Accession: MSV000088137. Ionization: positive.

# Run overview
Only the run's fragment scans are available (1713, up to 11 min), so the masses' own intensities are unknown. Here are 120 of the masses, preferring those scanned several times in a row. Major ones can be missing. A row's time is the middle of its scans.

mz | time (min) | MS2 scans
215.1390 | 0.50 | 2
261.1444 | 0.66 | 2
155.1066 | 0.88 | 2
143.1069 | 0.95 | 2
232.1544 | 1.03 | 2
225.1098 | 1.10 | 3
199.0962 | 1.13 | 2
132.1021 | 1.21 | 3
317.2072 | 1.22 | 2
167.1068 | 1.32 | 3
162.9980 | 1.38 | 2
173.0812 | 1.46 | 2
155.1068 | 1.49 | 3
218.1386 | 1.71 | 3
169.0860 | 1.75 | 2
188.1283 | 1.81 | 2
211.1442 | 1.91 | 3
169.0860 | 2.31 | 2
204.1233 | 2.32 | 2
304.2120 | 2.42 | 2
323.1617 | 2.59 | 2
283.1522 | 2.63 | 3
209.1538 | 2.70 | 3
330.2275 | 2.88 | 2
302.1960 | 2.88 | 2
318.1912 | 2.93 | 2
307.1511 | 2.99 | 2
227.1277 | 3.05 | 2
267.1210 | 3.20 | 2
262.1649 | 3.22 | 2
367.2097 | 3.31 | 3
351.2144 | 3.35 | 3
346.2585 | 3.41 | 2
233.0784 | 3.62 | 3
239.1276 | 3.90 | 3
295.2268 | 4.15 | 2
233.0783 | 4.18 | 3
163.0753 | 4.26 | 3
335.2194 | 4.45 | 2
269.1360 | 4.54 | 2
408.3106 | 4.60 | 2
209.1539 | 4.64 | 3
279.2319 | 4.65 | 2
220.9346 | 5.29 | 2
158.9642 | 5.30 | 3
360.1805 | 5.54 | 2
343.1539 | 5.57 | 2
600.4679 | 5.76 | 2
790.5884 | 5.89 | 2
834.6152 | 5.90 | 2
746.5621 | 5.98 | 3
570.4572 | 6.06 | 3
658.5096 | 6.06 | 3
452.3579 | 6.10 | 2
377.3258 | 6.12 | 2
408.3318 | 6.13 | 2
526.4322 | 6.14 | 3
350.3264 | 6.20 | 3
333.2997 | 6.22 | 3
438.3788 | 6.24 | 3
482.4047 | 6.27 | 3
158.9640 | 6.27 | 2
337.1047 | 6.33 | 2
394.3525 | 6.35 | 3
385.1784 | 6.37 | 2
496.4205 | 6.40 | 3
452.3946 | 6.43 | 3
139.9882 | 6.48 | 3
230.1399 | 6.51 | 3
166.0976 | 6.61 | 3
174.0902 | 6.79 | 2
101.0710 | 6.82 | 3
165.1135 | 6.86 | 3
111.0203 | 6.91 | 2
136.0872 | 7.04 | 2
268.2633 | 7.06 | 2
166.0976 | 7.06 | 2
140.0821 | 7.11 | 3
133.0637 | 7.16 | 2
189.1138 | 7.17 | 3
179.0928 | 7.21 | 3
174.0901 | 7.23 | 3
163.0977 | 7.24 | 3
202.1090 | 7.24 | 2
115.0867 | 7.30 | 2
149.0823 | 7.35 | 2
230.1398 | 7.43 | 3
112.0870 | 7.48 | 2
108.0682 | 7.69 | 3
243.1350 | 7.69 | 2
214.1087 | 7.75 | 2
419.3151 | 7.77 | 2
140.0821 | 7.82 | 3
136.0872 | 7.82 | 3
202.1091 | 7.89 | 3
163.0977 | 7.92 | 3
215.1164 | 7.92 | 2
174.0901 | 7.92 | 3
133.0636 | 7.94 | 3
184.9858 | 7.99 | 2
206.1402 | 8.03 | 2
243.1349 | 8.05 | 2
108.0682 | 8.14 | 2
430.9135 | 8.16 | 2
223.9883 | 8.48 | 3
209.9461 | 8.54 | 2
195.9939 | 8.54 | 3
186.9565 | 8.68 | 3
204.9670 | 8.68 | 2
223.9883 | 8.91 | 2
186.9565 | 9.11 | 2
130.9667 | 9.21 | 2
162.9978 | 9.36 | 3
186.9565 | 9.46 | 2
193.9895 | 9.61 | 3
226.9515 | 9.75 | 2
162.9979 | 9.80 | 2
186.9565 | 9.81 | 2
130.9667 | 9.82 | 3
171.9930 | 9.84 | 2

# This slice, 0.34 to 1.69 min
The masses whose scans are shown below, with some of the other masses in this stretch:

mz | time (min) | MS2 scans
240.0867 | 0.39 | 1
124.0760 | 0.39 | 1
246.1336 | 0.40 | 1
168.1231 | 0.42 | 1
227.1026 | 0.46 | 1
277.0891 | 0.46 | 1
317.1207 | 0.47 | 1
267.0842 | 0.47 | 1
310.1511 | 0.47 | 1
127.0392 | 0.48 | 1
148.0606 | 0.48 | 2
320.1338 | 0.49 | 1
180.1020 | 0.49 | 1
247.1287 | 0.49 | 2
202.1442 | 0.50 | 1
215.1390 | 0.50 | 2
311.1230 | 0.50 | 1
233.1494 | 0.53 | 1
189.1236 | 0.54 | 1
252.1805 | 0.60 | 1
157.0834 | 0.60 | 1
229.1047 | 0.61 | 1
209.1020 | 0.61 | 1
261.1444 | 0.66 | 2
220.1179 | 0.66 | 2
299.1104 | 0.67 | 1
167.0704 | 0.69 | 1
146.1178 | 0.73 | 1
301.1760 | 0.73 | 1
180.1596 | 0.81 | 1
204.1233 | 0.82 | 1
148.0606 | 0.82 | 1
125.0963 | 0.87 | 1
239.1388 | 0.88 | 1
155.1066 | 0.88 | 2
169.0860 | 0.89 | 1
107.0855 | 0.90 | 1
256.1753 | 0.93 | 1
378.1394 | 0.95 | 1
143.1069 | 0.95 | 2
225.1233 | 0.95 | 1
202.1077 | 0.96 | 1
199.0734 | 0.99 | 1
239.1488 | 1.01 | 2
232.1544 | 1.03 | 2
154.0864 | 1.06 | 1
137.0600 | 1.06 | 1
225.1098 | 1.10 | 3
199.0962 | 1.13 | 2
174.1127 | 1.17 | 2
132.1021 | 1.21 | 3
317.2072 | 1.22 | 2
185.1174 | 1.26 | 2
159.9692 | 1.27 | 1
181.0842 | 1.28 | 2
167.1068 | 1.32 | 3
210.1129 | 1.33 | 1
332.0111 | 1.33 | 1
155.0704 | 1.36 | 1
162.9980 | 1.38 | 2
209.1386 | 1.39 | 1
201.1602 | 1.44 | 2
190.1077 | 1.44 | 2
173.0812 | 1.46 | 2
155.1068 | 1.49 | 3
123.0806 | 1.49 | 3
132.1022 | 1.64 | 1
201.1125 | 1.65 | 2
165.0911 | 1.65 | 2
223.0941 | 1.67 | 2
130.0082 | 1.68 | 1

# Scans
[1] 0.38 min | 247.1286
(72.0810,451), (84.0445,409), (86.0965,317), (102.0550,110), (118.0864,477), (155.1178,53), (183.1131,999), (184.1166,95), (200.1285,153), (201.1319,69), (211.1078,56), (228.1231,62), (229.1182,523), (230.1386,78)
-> Ion C10H19N2O5+, likely [M+H]+ of C10H18N2O5; structure open. Estimated probability 0.99. Likely class: Carboxylic acids and derivatives.
Peak assignments:
  72.0810: C4H10N+
  84.0445: C4H6NO+
  86.0965: C5H12N+
  102.0550: C4H8NO2+
  118.0864: C5H12NO2+
  155.1178: C8H15N2O+ (C2H4O4 lost)
  183.1131: C9H15N2O2+ (CH2O2 + H2O lost)
  211.1078: C10H15N2O3+ (2 H2O lost)
  229.1182: C10H17N2O4+ (H2O lost)
Ranked candidates for C10H18N2O5 [M+H]+:
  H-glu-val-oh, CC(C)C(NC(=O)C(N)CCC(=O)O)C(=O)O 0.49
  gamma-glutamylvaline, CC(C)C(NC(=O)CCC(N)C(=O)O)C(=O)O 0.09
  other 0.42

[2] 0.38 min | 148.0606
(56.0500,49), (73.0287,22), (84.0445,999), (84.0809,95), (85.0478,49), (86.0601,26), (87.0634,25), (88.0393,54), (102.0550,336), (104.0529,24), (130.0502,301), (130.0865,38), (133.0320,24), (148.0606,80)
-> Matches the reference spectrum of glutamic acid. Formula C5H9NO4, ion [M+H]+, structure NC(CCC(=O)O)C(=O)O. (Organic acids and derivatives > Carboxylic acids and derivatives).
Peak assignments:
  56.0500: C3H6N+ (C2H4O4 lost)
  84.0445: C4H6NO+ (CH2O2 + H2O lost)
  102.0550: C4H8NO2+ (CH2O2 lost)
  130.0502: C5H8NO3+ (H2O lost)
  148.0606: precursor

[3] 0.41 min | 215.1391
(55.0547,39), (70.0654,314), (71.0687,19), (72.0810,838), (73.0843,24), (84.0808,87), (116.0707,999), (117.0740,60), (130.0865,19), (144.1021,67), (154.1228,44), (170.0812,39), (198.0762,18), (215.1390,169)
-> Level 2: Valylproline | C10H18N2O3 | [M+H]+ | CC(C)C(N)C(=O)N1CCCC1C(=O)O. Compound class: Organic acids and derivatives > Carboxylic acids and derivatives.
Peak assignments:
  55.0547: C4H7+
  70.0654: C4H8N+ pyrrolinium (proline/pyrrolidine immonium)
  72.0810: C4H10N+ valine immonium
  84.0808: C5H10N+
  116.0707: C5H10NO2+ (C5H9NO lost)
  130.0865: C6H12NO2+ (C4H7NO lost)
  170.0812: C8H12NO3+ (C2H7N lost)
  215.1390: precursor

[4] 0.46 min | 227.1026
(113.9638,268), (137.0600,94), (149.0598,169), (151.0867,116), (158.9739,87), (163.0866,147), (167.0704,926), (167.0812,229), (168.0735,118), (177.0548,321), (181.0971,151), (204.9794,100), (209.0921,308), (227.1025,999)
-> Ion C10H15N2O4+, likely [M+H]+ of C10H14N2O4; structure open. Estimated probability 0.84.
Peak assignments:
  137.0600: C8H9O2+ (C2H6N2O2 lost)
  149.0598: C9H9O2+ (CH6N2O2 lost)
  151.0867: C8H11N2O+ (C2H4O3 lost)
  163.0866: C9H11N2O+ (CH2O2 + H2O lost)
  167.0704: C9H11O3+ (CH4N2O lost)
  167.0812: C8H11N2O2+ (C2H4O2 lost)
  181.0971: C9H13N2O2+ (CH2O2 lost)
  209.0921: C10H13N2O3+ (H2O lost)
  227.1025: precursor

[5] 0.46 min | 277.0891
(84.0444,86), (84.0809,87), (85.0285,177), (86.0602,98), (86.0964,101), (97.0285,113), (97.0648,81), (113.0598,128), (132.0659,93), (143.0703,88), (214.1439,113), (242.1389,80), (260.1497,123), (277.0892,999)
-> Small ions: 132.0659 C5H10NO3+, 113.0598 C6H9O2+, 97.0648 C6H9O+, 97.0285 C5H5O2+, 86.0964 C5H12N+, 86.0602 C4H8NO+, 85.0285 C4H5O2+, 84.0809 C5H10N+, 84.0444 C4H6NO+. Often a marker: 86.0964 (leucine or isoleucine immonium), 84.0809 (lysine or pipecolate immonium), 84.0444 (glutamate or glutamine fragment); isomers are possible. No confident formula. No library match.

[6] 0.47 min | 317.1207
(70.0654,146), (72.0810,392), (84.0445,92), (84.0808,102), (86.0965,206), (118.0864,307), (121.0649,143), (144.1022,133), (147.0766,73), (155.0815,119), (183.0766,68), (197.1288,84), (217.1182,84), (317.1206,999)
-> Small ions: 155.0815 C7H11N2O2+, 147.0766 C5H11N2O3+, 144.1022 C7H14NO2+, 121.0649 C8H9O+, 118.0864 C5H12NO2+, 86.0965 C5H12N+, 84.0808 C5H10N+, 84.0445 C4H6NO+, 72.0810 C4H10N+, 70.0654 C4H8N+. Often a marker: 86.0965 (leucine or isoleucine immonium), 84.0808 (lysine or pipecolate immonium), 84.0445 (glutamate or glutamine fragment); isomers are possible. Ranked ion formulas (unconfirmed): C10H17N6O6+ 0.21. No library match.

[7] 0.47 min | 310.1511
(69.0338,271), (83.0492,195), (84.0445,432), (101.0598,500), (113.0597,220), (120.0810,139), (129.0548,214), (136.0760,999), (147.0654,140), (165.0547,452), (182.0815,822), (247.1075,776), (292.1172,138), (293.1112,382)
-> Small ions: 147.0654 C6H11O4+, 136.0760 C8H10NO+, 129.0548 C6H9O3+, 120.0810 C8H10N+, 113.0597 C6H9O2+, 101.0598 C5H9O2+, 84.0445 C4H6NO+, 83.0492 C5H7O+, 69.0338 C4H5O+. Often a marker: 136.0760 (tyrosine immonium), 84.0445 (glutamate or glutamine fragment); isomers are possible. No confident formula. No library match.

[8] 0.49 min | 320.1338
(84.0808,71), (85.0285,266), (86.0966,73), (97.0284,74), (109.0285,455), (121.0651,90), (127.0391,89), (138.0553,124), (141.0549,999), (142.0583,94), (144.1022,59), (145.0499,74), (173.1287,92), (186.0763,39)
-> The ion is C13H22NO8+. Estimated probability 1.00. Likely class: Organooxygen compounds.
Peak assignments:
  85.0285: C4H5O2+
  97.0284: C5H5O2+
  109.0285: C6H5O2+
  121.0651: C8H9O+
  127.0391: C6H7O3+
  141.0549: C7H9O3+
  145.0499: C6H9O4+

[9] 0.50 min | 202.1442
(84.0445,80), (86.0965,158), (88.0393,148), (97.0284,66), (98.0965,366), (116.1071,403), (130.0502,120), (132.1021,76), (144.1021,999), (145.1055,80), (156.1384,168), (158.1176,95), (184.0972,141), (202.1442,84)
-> Ion C10H20NO3+, likely [M+H]+ of C10H19NO3; structure open. Estimated probability 0.98. Likely class: Carboxylic acids and derivatives.
Peak assignments:
  84.0445: C4H6NO+
  86.0965: C5H12N+
  88.0393: C3H6NO2+
  97.0284: C5H5O2+
  98.0965: C6H12N+
  116.1071: C6H14NO+ (C4H6O2 lost)
  130.0502: C5H8NO3+ (C5H12 lost)
  132.1021: C6H14NO2+ (C4H6O lost)
  144.1021: C7H14NO2+ (C3H6O lost)
  156.1384: C9H18NO+ (CH2O2 lost)
  158.1176: C8H16NO2+ (C2H4O lost)
  202.1442: precursor
Ranked candidates for C10H19NO3 [M+H]+:
  CCC(C)C(NCCC(C)=O)C(=O)O (in silico) 0.05
  CC(=O)CC(C)NC(C(=O)O)C(C)C 0.05
  CC(=O)CCNC(CC(C)C)C(=O)O (in silico) 0.04
  other 0.86

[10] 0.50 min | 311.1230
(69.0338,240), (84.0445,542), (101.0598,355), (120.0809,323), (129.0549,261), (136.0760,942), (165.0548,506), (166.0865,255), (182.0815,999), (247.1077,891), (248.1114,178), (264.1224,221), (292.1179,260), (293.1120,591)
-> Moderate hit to alpha-Glutamyl-Tyrosine, NC(CCC(=O)O)C(=O)NC(Cc1ccc(O)cc1)C(=O)O; C14H18N2O6 as [M+H]+. The formula is firmer than the structure. Class: Organic acids and derivatives > Carboxylic acids and derivatives.
Peak assignments:
  84.0445: C4H6NO+
  120.0809: C8H10N+
  136.0760: C8H10NO+
  165.0548: C9H9O3+
  166.0865: C9H12NO2+
  182.0815: C9H12NO3+
  247.1077: C13H15N2O3+ (CH2O2 + H2O lost)

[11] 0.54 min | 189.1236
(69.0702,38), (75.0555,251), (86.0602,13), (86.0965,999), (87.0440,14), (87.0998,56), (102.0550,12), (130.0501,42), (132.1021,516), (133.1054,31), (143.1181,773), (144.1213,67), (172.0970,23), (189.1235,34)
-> Ion C8H17N2O3+, likely [M+H]+ of C8H16N2O3; structure open. Estimated probability 0.96. Likely class: Carboxylic acids and derivatives.
Peak assignments:
  75.0555: C2H7N2O+
  86.0965: C5H12N+
  130.0501: C5H8NO3+ (C3H9N lost)
  132.1021: C6H14NO2+ (C2H3NO lost)
  143.1181: C7H15N2O+ (CH2O2 lost)
  189.1235: precursor
Ranked candidates for C8H16N2O3 [M+H]+:
  Gly-Ile, CCC(C)C(NC(=O)CN)C(=O)O 0.15
  Gly-Leu, CC(C)CC(NC(=O)CN)C(=O)O 0.12
  other 0.73

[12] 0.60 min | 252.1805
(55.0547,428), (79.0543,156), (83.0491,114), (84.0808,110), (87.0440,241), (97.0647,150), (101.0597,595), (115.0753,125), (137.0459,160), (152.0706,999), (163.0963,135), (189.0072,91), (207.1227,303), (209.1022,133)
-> Ion formula probably C11H26NO5+. This ion alone may not settle the call. Estimated probability 0.50.
Peak assignments:
  55.0547: C4H7+
  79.0543: C6H7+
  83.0491: C5H7O+
  84.0808: C5H10N+
  87.0440: C4H7O2+
  97.0647: C6H9O+
  101.0597: C5H9O2+
  115.0753: C6H11O2+
  163.0963: C7H15O4+ (C4H11NO lost)
  207.1227: C9H19O5+ (C2H7N lost)

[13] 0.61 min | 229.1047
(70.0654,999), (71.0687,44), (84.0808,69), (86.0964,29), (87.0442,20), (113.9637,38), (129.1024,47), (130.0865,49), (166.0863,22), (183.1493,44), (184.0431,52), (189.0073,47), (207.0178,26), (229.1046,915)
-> Small ions: 84.0808 C5H10N+, 70.0654 C4H8N+. Often a marker: 70.0654 (proline immonium); isomers are possible. No confident formula. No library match.

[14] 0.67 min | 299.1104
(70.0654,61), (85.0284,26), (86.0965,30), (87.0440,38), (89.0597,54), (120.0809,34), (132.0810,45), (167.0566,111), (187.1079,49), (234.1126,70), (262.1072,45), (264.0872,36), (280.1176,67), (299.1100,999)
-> Small ions: 167.0566 C6H7N4O2+, 132.0810 C9H10N+, 120.0809 C8H10N+, 89.0597 C4H9O2+, 87.0440 C4H7O2+, 86.0965 C5H12N+, 85.0284 C4H5O2+, 70.0654 C4H8N+. Often a marker: 120.0809 (phenylalanine immonium), 89.0597 (polyethylene glycol unit), 86.0965 (leucine or isoleucine immonium); isomers are possible. No confident formula. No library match.

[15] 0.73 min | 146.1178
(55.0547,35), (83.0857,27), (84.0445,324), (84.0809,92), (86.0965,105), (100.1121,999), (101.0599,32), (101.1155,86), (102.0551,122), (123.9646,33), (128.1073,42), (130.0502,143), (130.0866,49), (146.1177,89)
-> The ion is C7H16NO2+. Estimated probability 1.00. Likely class: Carboxylic acids and derivatives.
Peak assignments:
  84.0445: C4H6NO+
  84.0809: C5H10N+ (C2H6O2 lost)
  86.0965: C5H12N+ (C2H4O2 lost)
  100.1121: C6H14N+ (CH2O2 lost)
  102.0551: C4H8NO2+ (C3H8 lost)
  128.1073: C7H14NO+ (H2O lost)
  130.0866: C6H12NO2+ (CH4 lost)
  146.1177: precursor

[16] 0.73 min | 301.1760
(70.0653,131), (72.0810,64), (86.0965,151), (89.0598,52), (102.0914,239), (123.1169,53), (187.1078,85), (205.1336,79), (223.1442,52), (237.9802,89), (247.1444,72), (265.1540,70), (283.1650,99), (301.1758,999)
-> Ion C14H25N2O5+, likely [M+H]+ of C14H24N2O5; structure open. Estimated probability 0.74.
Peak assignments:
  70.0653: C4H8N+
  72.0810: C4H10N+
  86.0965: C5H12N+
  89.0598: C4H9O2+
  102.0914: C5H12NO+
  123.1169: C9H15+
  187.1078: C8H15N2O3+
  205.1336: C12H17N2O+
  223.1442: C12H19N2O2+ (C2H6O3 lost)
  247.1444: C14H19N2O2+ (3 H2O lost)
  265.1540: C14H21N2O3+ (2 H2O lost)
  283.1650: C14H23N2O4+ (H2O lost)
  301.1758: precursor

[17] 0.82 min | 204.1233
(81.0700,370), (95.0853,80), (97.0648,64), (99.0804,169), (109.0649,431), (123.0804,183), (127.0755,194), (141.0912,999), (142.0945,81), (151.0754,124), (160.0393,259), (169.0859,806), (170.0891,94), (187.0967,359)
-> The ion is C9H18NO4+. Estimated probability 1.00.
Peak assignments:
  81.0700: C6H9+
  95.0853: C7H11+
  97.0648: C6H9O+
  99.0804: C6H11O+
  109.0649: C7H9O+
  123.0804: C8H11O+
  127.0755: C7H11O2+ (C2H7NO2 lost)
  141.0912: C8H13O2+ (CH5NO2 lost)
  151.0754: C9H11O2+ (2 H2O + NH3 lost)
  169.0859: C9H13O3+ (H2O + NH3 lost)
  187.0967: C9H15O4+ (NH3 lost)

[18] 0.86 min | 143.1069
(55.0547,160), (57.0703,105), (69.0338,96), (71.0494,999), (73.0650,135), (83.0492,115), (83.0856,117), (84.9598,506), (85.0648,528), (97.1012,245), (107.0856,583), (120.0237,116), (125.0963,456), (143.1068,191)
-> The ion is C8H15O2+. Estimated probability 1.00.
Peak assignments:
  55.0547: C4H7+ (C4H8O2 lost)
  57.0703: C4H9+ (C4H6O2 lost)
  69.0338: C4H5O+ (C4H10O lost)
  71.0494: C4H7O+ (C4H8O lost)
  73.0650: C4H9O+ (C4H6O lost)
  83.0492: C5H7O+ (C3H8O lost)
  83.0856: C6H11+ (C2H4O2 lost)
  85.0648: C5H9O+ (C3H6O lost)
  97.1012: C7H13+ (CH2O2 lost)
  107.0856: C8H11+ (2 H2O lost)
  125.0963: C8H13O+ (H2O lost)
  143.1068: precursor

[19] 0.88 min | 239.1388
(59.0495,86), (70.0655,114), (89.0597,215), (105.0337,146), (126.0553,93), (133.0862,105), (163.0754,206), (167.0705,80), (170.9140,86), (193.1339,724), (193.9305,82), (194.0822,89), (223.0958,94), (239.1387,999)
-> Ion C12H19N2O3+, likely [M+H]+ of C12H18N2O3; structure open. Estimated probability 0.84.
Peak assignments:
  59.0495: C3H7O+
  70.0655: C4H8N+
  105.0337: C7H5O+
  126.0553: C6H8NO2+
  163.0754: C10H11O2+ (C2H8N2O lost)
  167.0705: C9H11O3+ (C3H8N2 lost)
  193.1339: C11H17N2O+ (CH2O2 lost)
  194.0822: C10H12NO3+ (C2H7N lost)
  239.1387: precursor
Ranked candidates for C12H18N2O3 [M+H]+:
  CCC(C)C(NC(=O)C1C=CCN=C1)C(=O)O (in silico) 0.09
  Secobarbital, C=CCC1(C(C)CCC)C(O)=NC(=O)N=C1O 0.05
  other 0.86

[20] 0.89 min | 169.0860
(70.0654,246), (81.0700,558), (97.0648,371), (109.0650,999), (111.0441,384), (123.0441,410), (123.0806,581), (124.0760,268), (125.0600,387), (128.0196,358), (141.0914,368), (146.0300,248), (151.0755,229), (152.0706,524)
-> The ion is best explained as C9H13O3+.
Peak assignments:
  81.0700: C6H9+ (C3H4O3 lost)
  97.0648: C6H9O+ (C3H4O2 lost)
  109.0650: C7H9O+ (C2H4O2 lost)
  111.0441: C6H7O2+ (C3H6O lost)
  123.0441: C7H7O2+ (C2H6O lost)
  123.0806: C8H11O+ (CH2O2 lost)
  125.0600: C7H9O2+ (C2H4O lost)
  141.0914: C8H13O2+ (CO lost)
  151.0755: C9H11O2+ (H2O lost)

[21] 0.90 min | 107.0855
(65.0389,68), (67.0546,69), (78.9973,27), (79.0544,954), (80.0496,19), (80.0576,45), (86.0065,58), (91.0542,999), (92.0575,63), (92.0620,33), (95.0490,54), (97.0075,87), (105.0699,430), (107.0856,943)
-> The ion is C8H11+. Estimated probability 1.00.
Peak assignments:
  65.0389: C5H5+ (C3H6 lost)
  67.0546: C5H7+ (C3H4 lost)
  79.0544: C6H7+ (C2H4 lost)
  91.0542: C7H7+ (CH4 lost)
  107.0856: precursor

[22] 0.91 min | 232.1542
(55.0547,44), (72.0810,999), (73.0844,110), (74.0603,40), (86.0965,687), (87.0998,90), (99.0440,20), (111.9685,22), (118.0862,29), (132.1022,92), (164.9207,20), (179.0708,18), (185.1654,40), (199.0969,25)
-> The ion is C11H22NO4+. Estimated probability 1.00. Likely class: Carboxylic acids and derivatives.
Peak assignments:
  55.0547: C4H7+
  72.0810: C4H10N+
  86.0965: C5H12N+
  132.1022: C6H14NO2+

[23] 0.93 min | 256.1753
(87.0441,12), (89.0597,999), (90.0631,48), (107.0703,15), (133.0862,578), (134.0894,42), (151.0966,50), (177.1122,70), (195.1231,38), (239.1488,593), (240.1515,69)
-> [M+NH4]+ of C10H22O6: pentaethylene glycol, OCCOCCOCCOCCOCCO. Estimated probability 0.91. Likely class: Organooxygen compounds.
Peak assignments:
  89.0597: C4H9O2+
  133.0862: C6H13O3+
  151.0966: C6H15O4+
  177.1122: C8H17O4+
  239.1488: C10H23O6+ (NH3 lost)
Ranked candidates for C10H22O6 [M+NH4]+:
  pentaethylene glycol, OCCOCCOCCOCCOCCO 0.91
  other 0.09

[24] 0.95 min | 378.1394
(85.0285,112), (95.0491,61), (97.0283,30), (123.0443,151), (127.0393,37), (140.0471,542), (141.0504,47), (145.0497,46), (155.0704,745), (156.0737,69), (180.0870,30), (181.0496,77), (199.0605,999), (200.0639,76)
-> Glucosyringic acid, COc1cc(C(=O)O)cc(OC)c1OC1OC(CO)C(O)C(O)C1O or a close isomer (C15H20O10, [M+NH4]+). Estimated probability 0.94. Likely class: Tannins.
Peak assignments:
  85.0285: C4H5O2+
  95.0491: C6H7O+
  123.0443: C7H7O2+
  140.0471: C7H8O3+•
  145.0497: C6H9O4+
  155.0704: C8H11O3+
  181.0496: C9H9O4+
  199.0605: C9H11O5+
Ranked candidates for C15H20O10 [M+NH4]+:
  Glucosyringic acid, COc1cc(C(=O)O)cc(OC)c1OC1OC(CO)C(O)C(O)C1O 0.40
  Benzoic acid + 1O, 2MeO, O-Hex, COc1cc(C(=O)OC2OC(CO)C(O)C(O)C2O)cc(OC)c1O 0.12
  other 0.48

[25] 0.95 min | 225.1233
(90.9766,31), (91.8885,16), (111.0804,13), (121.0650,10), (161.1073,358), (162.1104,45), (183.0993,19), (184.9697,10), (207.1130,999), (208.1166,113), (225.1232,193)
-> Ion C11H17N2O3+, likely [M+H]+ of C11H16N2O3; structure open. Estimated probability 0.95.
Peak assignments:
  161.1073: C10H13N2+ (CH2O2 + H2O lost)
  207.1130: C11H15N2O2+ (H2O lost)
  225.1232: precursor

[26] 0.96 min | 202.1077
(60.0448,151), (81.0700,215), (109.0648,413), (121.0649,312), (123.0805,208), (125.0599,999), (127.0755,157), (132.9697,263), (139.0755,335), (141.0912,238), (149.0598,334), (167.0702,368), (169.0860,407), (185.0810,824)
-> The ion is C9H16NO4+. Estimated probability 0.98.
Peak assignments:
  81.0700: C6H9+
  109.0648: C7H9O+ (C2H7NO3 lost)
  121.0649: C8H9O+
  123.0805: C8H11O+ (CH5NO3 lost)
  125.0599: C7H9O2+ (C2H7NO2 lost)
  127.0755: C7H11O2+ (C2H5NO2 lost)
  139.0755: C8H11O2+ (CH5NO2 lost)
  141.0912: C8H13O2+ (CH3NO2 lost)
  149.0598: C9H9O2+ (2 H2O + NH3 lost)
  167.0702: C9H11O3+ (H2O + NH3 lost)
  185.0810: C9H13O4+ (NH3 lost)

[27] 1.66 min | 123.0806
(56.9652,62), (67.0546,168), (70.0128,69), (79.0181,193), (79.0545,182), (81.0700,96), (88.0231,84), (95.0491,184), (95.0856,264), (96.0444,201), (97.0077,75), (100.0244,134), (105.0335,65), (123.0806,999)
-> Ion C8H11O+, likely [M+H]+ of C8H10O; structure open. Estimated probability 0.84.
Peak assignments:
  67.0546: C5H7+ (C3H4O lost)
  79.0181: C5H3O+ (C3H8 lost)
  79.0545: C6H7+ (C2H4O lost)
  81.0700: C6H9+ (C2H2O lost)
  95.0491: C6H7O+ (C2H4 lost)
  95.0856: C7H11+ (CO lost)
  123.0806: precursor
Ranked candidates for C8H10O [M+H]+:
  1-Phenylethanol, CC(O)c1ccccc1 0.12
  2-Phenylethanol, OCCc1ccccc1 0.05
  2-Methylbenzyl alcohol, Cc1ccccc1CO 0.05
  other 0.78

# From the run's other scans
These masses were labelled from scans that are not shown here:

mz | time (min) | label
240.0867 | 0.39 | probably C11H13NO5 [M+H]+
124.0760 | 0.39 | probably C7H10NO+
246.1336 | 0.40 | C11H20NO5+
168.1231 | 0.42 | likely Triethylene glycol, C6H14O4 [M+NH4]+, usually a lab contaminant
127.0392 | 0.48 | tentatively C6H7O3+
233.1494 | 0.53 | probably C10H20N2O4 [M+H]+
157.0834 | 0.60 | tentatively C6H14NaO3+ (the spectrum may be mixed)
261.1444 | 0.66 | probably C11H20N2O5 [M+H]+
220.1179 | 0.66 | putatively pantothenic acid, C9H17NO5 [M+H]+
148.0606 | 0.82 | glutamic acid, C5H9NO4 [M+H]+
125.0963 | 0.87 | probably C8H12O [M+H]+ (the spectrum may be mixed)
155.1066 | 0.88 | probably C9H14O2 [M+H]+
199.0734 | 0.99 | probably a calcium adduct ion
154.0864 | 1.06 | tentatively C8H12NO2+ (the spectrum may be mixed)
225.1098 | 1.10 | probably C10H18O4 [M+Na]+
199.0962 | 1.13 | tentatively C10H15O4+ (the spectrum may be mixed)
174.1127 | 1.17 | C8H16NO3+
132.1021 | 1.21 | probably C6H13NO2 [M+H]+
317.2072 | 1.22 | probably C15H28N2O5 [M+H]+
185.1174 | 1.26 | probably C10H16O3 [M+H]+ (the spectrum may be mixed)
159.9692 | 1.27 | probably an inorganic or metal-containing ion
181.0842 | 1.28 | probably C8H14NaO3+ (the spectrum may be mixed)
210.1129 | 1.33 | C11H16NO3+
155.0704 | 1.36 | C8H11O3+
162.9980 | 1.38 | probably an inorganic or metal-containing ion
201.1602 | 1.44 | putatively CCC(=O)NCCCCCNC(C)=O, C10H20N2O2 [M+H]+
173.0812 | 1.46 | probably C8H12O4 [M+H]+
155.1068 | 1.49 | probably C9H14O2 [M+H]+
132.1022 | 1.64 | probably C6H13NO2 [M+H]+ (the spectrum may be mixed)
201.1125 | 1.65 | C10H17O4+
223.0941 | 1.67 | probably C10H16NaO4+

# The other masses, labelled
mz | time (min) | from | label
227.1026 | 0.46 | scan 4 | probably C10H14N2O4 [M+H]+
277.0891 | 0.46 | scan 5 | no label
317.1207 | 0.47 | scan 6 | no label
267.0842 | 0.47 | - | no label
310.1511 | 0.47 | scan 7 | no label
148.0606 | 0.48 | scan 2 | putatively glutamic acid, C5H9NO4 [M+H]+
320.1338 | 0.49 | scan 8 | C13H22NO8+
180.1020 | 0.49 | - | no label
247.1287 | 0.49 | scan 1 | probably C10H18N2O5 [M+H]+
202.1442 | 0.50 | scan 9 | probably C10H19NO3 [M+H]+
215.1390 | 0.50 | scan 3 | putatively Valylproline, C10H18N2O3 [M+H]+
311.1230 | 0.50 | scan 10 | tentatively alpha-Glutamyl-Tyrosine or an isomer, C14H18N2O6 [M+H]+
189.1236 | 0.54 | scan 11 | probably C8H16N2O3 [M+H]+
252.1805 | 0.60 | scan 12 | tentatively C11H26NO5+
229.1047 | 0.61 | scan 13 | no label
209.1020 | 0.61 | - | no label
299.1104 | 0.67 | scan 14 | no label
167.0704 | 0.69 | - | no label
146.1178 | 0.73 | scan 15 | C7H16NO2+
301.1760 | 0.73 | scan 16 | probably C14H24N2O5 [M+H]+
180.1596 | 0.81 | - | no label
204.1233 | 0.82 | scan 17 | C9H18NO4+
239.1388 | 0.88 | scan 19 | probably C12H18N2O3 [M+H]+
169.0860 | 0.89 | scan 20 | C9H13O3+
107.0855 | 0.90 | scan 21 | C8H11+
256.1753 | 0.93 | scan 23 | pentaethylene glycol, C10H22O6 [M+NH4]+, usually a lab contaminant
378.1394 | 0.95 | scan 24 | Glucosyringic acid or an isomer, C15H20O10 [M+NH4]+
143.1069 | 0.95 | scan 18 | C8H15O2+
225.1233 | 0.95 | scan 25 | probably C11H16N2O3 [M+H]+
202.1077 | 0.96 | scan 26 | C9H16NO4+
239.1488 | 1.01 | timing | probably [M+H]+ of the molecule that gives 256.1753 (pentaethylene glycol), usually a lab contaminant
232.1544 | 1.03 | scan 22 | C11H22NO4+
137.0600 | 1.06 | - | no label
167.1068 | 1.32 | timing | probably [M+H-H2O]+ of the molecule that gives 185.1174 (C10H16O3)
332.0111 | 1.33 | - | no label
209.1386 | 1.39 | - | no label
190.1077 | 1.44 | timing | probably [M+NH4]+ of the molecule that gives 173.0812 (C8H12O4)
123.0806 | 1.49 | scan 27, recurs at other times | probably C8H10O [M+H]+ (perhaps background, or a peak's tail)
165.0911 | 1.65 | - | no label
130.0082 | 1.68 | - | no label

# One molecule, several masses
- At 0.93 min, 2 masses probably come from one molecule, pentaethylene glycol (C10H22O6), usually a lab contaminant: 256.1753 [M+NH4]+ and 239.1488 [M+H]+.
- At 1.26 min, 2 masses probably come from one molecule, C10H16O3: 185.1174 [M+H]+ and 167.1068 [M+H-H2O]+.
- At 1.46 min, 2 masses probably come from one molecule, C8H12O4: 173.0812 [M+H]+ and 190.1077 [M+NH4]+.